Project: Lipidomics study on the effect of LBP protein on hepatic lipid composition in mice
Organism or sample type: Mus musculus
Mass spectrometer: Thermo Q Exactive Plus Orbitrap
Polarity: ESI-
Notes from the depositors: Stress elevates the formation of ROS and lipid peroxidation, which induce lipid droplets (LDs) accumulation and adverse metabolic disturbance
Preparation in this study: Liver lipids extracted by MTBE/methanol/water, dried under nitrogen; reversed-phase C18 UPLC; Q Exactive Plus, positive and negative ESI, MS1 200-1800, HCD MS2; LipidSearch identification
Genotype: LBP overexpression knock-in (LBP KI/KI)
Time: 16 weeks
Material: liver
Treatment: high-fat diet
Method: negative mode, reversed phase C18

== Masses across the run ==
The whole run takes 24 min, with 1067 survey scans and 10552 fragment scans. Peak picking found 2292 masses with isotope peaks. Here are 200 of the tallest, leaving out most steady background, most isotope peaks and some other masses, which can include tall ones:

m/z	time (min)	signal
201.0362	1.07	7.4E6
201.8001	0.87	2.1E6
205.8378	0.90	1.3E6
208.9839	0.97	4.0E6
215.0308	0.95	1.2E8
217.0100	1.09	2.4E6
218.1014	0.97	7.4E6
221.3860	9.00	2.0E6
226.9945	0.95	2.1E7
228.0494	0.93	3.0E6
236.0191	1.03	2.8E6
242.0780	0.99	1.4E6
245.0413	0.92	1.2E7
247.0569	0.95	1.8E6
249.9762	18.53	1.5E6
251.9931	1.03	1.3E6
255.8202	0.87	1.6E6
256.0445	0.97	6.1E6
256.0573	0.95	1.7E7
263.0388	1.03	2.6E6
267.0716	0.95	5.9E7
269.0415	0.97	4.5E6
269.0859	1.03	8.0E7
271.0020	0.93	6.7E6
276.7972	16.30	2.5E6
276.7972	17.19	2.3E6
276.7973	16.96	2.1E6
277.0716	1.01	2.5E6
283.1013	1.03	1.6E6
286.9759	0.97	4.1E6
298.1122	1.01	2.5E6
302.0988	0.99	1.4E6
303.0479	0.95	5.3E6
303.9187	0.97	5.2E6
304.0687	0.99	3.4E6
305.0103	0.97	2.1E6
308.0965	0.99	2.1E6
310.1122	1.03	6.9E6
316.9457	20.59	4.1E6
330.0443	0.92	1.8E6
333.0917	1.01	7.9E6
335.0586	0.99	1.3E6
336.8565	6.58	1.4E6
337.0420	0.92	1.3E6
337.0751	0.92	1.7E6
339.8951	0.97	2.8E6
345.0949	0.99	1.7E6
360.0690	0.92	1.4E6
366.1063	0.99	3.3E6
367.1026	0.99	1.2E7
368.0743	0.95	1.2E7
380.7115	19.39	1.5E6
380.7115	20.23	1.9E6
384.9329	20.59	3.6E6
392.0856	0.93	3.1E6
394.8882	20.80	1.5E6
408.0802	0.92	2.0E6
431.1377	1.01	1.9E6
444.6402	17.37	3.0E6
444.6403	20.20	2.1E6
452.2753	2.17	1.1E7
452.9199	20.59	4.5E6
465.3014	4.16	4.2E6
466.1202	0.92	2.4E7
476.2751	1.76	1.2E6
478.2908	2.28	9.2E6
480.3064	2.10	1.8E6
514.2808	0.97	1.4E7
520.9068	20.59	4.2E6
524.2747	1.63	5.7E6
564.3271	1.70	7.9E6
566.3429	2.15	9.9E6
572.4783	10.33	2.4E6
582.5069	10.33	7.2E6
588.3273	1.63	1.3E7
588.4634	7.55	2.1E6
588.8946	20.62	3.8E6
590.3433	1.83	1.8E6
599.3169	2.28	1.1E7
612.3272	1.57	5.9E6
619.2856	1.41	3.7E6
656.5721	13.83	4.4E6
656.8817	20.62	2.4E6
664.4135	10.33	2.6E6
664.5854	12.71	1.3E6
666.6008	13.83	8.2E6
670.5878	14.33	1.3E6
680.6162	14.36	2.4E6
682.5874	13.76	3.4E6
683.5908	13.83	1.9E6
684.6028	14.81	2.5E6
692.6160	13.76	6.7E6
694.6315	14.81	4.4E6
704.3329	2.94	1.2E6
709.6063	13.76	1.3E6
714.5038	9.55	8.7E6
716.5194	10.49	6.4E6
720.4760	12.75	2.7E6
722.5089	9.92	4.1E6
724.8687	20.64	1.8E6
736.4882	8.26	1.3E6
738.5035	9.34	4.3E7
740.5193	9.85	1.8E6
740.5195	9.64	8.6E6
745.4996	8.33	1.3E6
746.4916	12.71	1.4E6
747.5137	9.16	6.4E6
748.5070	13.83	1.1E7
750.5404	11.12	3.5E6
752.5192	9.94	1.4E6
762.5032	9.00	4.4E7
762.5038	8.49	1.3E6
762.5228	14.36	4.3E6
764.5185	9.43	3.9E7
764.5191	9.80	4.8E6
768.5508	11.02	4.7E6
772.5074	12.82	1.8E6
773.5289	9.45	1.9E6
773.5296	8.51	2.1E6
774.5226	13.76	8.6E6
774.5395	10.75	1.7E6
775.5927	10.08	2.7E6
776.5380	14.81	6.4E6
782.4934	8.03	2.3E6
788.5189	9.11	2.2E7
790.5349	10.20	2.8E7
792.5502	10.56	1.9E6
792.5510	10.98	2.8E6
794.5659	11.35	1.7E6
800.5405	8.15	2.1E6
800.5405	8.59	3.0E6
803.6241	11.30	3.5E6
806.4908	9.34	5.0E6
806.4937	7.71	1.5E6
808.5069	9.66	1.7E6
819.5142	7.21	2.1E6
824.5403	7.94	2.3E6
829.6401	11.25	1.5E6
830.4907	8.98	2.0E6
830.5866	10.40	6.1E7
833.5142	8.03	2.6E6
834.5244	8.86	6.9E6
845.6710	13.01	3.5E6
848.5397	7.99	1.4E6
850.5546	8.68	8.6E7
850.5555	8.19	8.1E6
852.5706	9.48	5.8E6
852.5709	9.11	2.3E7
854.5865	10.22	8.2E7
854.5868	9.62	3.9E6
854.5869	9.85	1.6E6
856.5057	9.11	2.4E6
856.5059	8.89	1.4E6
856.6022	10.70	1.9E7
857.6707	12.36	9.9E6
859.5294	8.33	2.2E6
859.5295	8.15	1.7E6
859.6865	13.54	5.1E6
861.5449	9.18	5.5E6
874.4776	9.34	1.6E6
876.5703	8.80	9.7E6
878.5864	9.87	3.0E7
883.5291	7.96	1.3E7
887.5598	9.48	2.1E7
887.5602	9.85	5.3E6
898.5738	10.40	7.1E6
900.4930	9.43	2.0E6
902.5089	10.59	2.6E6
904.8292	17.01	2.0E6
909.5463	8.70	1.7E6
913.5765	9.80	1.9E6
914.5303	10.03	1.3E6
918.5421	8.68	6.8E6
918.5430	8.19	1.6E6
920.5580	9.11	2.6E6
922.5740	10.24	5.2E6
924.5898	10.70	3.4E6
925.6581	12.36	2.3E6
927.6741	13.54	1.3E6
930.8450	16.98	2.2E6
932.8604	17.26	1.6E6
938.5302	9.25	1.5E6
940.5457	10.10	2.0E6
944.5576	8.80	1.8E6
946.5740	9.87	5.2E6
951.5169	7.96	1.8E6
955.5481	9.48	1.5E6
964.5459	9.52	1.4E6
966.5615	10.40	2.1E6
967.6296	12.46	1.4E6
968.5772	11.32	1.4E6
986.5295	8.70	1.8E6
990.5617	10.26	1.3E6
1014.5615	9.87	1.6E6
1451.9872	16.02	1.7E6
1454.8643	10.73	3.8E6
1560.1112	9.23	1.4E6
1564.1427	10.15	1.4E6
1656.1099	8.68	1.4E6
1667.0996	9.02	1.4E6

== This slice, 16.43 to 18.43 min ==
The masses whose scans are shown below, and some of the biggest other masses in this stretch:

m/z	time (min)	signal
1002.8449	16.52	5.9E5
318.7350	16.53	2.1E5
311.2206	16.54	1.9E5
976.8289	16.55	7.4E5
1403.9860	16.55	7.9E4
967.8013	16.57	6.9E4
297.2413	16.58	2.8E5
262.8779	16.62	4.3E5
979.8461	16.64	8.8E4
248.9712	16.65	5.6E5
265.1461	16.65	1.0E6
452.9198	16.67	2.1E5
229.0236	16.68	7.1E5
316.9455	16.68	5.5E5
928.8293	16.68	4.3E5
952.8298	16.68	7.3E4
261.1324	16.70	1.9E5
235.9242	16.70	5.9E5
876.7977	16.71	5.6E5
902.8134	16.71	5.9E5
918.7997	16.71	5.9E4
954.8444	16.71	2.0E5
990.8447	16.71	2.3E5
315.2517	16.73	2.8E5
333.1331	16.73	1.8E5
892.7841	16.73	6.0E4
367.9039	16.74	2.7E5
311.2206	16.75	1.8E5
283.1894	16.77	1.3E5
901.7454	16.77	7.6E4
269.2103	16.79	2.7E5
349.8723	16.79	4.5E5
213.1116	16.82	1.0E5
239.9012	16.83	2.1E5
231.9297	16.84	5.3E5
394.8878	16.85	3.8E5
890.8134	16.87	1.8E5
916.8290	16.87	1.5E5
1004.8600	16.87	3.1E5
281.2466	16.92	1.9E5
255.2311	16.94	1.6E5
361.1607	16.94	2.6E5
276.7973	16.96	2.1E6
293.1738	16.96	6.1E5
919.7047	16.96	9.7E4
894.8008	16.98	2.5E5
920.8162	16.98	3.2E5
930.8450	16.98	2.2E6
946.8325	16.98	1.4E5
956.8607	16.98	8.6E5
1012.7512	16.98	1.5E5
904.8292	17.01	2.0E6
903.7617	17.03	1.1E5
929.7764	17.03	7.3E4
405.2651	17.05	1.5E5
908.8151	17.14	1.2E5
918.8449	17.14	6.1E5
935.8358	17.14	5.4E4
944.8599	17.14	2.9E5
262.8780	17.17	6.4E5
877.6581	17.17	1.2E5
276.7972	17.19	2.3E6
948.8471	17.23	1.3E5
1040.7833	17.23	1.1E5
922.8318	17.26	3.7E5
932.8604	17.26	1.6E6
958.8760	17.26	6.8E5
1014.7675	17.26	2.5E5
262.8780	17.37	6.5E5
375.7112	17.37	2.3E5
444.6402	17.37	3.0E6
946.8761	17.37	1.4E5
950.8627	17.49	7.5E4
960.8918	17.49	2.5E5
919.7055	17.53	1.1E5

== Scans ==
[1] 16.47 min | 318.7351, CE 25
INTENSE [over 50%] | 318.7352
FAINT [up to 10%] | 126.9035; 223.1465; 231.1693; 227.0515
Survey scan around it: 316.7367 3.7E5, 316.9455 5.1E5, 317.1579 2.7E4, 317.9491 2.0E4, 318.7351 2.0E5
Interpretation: Reads as inorganic or metal-containing ion. This scan alone may not settle the call. Estimated probability 0.78.

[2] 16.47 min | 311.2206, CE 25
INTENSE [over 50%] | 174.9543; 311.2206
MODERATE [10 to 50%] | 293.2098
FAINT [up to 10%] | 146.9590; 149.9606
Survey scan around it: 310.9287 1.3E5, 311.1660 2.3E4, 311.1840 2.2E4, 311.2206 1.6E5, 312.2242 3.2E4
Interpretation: Ion formula probably C18H31O4-. The spectrum may be mixed.

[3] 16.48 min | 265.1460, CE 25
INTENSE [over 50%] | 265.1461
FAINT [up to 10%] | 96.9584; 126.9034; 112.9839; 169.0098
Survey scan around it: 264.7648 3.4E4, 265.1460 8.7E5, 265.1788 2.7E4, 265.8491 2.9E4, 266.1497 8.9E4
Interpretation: Ion formula probably C12H25O4S-.

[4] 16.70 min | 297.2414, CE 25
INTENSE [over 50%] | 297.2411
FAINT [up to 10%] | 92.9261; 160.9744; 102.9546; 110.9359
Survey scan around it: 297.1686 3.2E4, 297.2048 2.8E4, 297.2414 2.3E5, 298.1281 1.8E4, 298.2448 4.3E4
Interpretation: Ion formula C18H33O3-; adduct and structure open. This scan alone may not settle the call.

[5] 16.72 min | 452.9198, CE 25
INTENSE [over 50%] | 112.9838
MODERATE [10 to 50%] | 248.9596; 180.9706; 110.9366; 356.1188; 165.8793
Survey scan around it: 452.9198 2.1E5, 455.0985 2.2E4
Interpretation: Reads as inorganic or metal-containing ion. Estimated probability 0.80.

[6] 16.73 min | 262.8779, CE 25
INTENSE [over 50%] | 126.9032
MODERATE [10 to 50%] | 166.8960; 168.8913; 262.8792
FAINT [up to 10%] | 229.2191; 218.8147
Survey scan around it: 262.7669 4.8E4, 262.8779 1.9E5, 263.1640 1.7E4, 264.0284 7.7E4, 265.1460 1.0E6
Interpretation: Reads as inorganic or metal-containing ion. Estimated probability 0.80.

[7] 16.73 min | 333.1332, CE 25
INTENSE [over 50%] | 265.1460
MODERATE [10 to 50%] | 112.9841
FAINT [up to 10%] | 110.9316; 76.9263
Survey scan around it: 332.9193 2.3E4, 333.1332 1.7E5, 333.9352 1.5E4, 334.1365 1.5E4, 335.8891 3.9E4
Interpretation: Ion formula probably C13H26NaO6S-. Another ion of the same compound would help confirm this. Estimated probability 0.77.
Peak assignments:
- 112.9841: C2H2NaO4-
- 265.1460: C12H25O4S- (loss of CHNaO2)

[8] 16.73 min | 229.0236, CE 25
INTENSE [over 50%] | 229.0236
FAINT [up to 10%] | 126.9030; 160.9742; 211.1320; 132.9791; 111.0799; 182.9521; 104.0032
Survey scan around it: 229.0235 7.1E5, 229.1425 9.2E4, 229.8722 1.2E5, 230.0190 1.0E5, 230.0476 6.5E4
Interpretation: Reads as inorganic or metal-containing ion. Estimated probability 0.80.

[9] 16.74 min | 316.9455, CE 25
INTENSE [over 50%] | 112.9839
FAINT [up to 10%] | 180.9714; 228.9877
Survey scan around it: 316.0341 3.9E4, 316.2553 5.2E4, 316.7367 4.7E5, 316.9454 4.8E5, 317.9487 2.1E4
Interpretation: Reads as inorganic or metal-containing ion. Estimated probability 0.80.

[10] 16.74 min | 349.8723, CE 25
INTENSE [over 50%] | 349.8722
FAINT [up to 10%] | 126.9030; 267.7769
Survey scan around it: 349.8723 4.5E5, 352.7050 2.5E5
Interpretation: Reads as inorganic or metal-containing ion. This scan alone may not settle the call. Estimated probability 0.78.

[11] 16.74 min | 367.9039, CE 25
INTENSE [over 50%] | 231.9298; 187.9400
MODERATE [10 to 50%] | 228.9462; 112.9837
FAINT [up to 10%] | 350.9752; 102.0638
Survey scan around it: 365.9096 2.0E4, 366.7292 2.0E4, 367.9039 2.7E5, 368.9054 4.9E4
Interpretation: Reads as inorganic or metal-containing ion. Estimated probability 0.80.

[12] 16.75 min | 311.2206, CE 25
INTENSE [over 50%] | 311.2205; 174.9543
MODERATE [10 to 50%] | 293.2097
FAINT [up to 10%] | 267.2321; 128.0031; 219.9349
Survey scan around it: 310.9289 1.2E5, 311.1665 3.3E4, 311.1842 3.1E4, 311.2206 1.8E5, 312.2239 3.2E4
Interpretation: Ion formula probably C18H31O4-.

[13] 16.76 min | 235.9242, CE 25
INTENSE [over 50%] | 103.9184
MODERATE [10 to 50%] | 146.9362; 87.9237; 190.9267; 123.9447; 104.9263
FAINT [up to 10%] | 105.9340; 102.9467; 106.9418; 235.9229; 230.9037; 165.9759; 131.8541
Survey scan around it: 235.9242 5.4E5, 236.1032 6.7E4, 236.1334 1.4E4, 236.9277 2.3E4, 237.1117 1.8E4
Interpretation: Reads as inorganic or metal-containing ion. Estimated probability 0.80.

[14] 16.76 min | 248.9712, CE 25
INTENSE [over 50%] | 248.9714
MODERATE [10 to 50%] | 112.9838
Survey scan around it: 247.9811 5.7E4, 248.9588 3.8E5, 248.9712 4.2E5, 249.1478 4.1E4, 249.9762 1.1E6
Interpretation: Reads as inorganic or metal-containing ion. Estimated probability 0.65. The spectrum may be mixed.

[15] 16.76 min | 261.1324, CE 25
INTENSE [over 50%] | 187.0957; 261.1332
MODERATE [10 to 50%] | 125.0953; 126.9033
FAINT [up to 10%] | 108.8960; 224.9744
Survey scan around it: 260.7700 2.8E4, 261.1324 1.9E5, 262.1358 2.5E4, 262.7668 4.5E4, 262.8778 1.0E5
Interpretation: Ion formula probably C12H21O6-. This scan alone may not settle the call. Estimated probability 0.83.
Peak assignments:
- 125.0953: C8H13O- (loss of C4H8O5)
- 187.0957: C9H15O4- (loss of C3H6O2)
- 261.1332: precursor

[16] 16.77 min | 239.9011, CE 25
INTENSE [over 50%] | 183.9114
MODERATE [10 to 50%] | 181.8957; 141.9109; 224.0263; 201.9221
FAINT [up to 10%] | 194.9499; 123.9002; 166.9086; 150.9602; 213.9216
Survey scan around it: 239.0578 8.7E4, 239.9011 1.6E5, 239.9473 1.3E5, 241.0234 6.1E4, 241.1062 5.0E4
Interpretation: Reads as inorganic or metal-containing ion. Estimated probability 0.80.

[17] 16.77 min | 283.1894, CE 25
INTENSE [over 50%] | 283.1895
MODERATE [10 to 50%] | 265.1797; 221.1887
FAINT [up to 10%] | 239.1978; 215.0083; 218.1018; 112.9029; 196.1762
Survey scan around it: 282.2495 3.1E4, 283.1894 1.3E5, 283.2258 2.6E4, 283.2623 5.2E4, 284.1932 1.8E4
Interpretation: Ion formula C16H27O4-; adduct and structure open. This scan alone may not settle the call.

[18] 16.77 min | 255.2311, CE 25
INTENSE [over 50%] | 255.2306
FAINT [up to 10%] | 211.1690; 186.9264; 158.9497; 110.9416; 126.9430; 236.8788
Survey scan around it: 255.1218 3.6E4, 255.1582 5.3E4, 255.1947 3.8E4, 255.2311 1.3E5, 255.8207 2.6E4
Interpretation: Ion formula probably C16H31O2-. The spectrum may be mixed.

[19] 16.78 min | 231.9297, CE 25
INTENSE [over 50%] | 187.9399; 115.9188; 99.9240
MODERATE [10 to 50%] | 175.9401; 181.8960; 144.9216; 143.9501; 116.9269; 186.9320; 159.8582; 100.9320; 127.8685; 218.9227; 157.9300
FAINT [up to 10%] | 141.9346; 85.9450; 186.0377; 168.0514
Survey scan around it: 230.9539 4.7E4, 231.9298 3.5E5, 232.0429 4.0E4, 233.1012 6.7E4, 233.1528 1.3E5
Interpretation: Reads as inorganic or metal-containing ion. Estimated probability 0.80.

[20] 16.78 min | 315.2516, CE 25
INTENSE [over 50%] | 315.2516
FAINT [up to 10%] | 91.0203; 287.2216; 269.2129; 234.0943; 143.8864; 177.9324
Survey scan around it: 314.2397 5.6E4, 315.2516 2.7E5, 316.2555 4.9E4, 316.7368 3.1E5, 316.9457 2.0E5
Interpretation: Ion formula probably C18H35O4-. This scan alone may not settle the call.

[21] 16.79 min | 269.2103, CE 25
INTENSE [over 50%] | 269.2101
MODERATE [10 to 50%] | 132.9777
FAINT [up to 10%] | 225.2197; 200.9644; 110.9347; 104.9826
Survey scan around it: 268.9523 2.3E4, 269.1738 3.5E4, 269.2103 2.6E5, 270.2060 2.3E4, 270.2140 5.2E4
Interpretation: Ion formula C16H29O3-; adduct and structure open. This scan alone may not settle the call.

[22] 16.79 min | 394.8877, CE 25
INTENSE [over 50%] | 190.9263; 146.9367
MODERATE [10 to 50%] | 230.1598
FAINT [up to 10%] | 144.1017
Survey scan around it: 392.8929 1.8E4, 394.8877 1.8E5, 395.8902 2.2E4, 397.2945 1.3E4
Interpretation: Reads as inorganic or metal-containing ion. Estimated probability 0.65.

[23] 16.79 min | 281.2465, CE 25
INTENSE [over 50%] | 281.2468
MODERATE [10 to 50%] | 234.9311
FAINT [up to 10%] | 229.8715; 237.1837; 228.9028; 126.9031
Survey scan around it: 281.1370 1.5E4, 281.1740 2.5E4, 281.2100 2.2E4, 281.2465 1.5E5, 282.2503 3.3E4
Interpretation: Ion formula probably C18H33O2-.

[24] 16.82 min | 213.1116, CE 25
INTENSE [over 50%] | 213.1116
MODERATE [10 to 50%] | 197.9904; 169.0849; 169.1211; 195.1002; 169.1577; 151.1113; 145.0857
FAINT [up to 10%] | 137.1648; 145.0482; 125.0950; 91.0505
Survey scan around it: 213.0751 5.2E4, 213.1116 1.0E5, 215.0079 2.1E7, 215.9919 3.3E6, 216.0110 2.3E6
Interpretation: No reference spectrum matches. No formula scored well. Mass differences fit H2O to 195.1002, CO2 to 169.1211. The spectrum may be mixed.

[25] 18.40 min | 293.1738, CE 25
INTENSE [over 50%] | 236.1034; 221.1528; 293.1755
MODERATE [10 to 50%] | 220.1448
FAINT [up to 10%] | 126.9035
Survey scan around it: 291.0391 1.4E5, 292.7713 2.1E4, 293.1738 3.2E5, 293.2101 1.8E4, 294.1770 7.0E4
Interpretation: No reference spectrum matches. Tentative formulas, best first: C17H25O4- 0.90.

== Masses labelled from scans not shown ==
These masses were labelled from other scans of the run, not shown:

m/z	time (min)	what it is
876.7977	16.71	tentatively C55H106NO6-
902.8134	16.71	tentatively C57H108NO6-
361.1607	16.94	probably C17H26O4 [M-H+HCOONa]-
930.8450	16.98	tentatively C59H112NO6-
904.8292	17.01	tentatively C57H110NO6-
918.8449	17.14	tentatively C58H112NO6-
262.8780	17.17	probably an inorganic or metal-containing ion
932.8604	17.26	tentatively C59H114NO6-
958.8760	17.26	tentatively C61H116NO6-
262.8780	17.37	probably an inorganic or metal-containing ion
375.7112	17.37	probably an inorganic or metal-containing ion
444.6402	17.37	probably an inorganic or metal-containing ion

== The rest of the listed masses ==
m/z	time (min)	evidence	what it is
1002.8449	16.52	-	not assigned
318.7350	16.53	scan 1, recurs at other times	probably an inorganic or metal-containing ion (perhaps background, or a peak's tail)
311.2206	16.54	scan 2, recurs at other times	tentatively C18H31O4- (the spectrum may be mixed) (perhaps background, or a peak's tail)
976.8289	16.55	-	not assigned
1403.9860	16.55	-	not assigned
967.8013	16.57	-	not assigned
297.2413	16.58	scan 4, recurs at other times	probably C18H33O3- (perhaps background, or a peak's tail)
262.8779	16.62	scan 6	probably an inorganic or metal-containing ion
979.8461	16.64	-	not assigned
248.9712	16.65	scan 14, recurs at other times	probably an inorganic or metal-containing ion (perhaps background, or a peak's tail)
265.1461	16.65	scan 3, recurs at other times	tentatively C12H25O4S- (perhaps background, or a peak's tail)
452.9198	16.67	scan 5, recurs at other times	probably an inorganic or metal-containing ion (perhaps background, or a peak's tail)
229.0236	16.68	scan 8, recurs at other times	probably an inorganic or metal-containing ion (perhaps background, or a peak's tail)
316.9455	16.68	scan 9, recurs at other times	probably an inorganic or metal-containing ion (perhaps background, or a peak's tail)
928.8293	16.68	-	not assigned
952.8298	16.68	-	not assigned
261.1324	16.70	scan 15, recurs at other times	tentatively C12H21O6- (perhaps background, or a peak's tail)
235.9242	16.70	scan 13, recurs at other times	probably an inorganic or metal-containing ion (perhaps background, or a peak's tail)
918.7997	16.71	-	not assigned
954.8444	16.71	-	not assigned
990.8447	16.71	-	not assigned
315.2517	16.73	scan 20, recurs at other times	tentatively C18H35O4- (perhaps background, or a peak's tail)
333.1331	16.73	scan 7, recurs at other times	tentatively C13H26NaO6S- (perhaps background, or a peak's tail)
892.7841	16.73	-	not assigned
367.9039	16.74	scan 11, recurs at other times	probably an inorganic or metal-containing ion (perhaps background, or a peak's tail)
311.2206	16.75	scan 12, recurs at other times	tentatively C18H31O4- (perhaps background, or a peak's tail)
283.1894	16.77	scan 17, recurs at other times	probably C16H27O4- (perhaps background, or a peak's tail)
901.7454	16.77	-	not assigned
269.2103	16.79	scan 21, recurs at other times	probably C16H29O3- (perhaps background, or a peak's tail)
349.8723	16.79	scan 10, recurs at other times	probably an inorganic or metal-containing ion (perhaps background, or a peak's tail)
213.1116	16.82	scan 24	not assigned
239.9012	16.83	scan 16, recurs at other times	probably an inorganic or metal-containing ion (perhaps background, or a peak's tail)
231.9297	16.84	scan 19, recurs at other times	probably an inorganic or metal-containing ion (perhaps background, or a peak's tail)
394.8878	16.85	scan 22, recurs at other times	probably an inorganic or metal-containing ion (perhaps background, or a peak's tail)
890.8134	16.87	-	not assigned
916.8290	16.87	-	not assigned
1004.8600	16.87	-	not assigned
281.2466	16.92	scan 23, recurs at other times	tentatively C18H33O2- (perhaps background, or a peak's tail)
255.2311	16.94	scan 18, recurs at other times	tentatively C16H31O2- (the spectrum may be mixed) (perhaps background, or a peak's tail)
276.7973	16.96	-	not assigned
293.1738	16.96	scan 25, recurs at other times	not assigned (perhaps background, or a peak's tail)
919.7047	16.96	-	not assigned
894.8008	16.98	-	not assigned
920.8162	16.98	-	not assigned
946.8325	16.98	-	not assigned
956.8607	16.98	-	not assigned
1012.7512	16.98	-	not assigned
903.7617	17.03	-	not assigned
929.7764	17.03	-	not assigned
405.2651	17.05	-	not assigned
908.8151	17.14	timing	probably [M+Cl]- of the molecule that gives 918.8449 (tentatively C57H111NO4)
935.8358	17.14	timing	probably [M+NO3]- of the molecule that gives 918.8449 (tentatively C57H111NO4)
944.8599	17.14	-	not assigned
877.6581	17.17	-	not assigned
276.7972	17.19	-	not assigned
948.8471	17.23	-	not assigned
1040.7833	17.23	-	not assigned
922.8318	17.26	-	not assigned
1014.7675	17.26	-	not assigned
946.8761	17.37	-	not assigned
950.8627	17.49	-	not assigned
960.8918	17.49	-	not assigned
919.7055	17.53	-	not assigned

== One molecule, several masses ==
- At 17.14 min, 3 masses probably come from one molecule, C57H111NO4: 918.8449 [M+HCOO]-, 908.8151 [M+Cl]- and 935.8358 [M+NO3]-.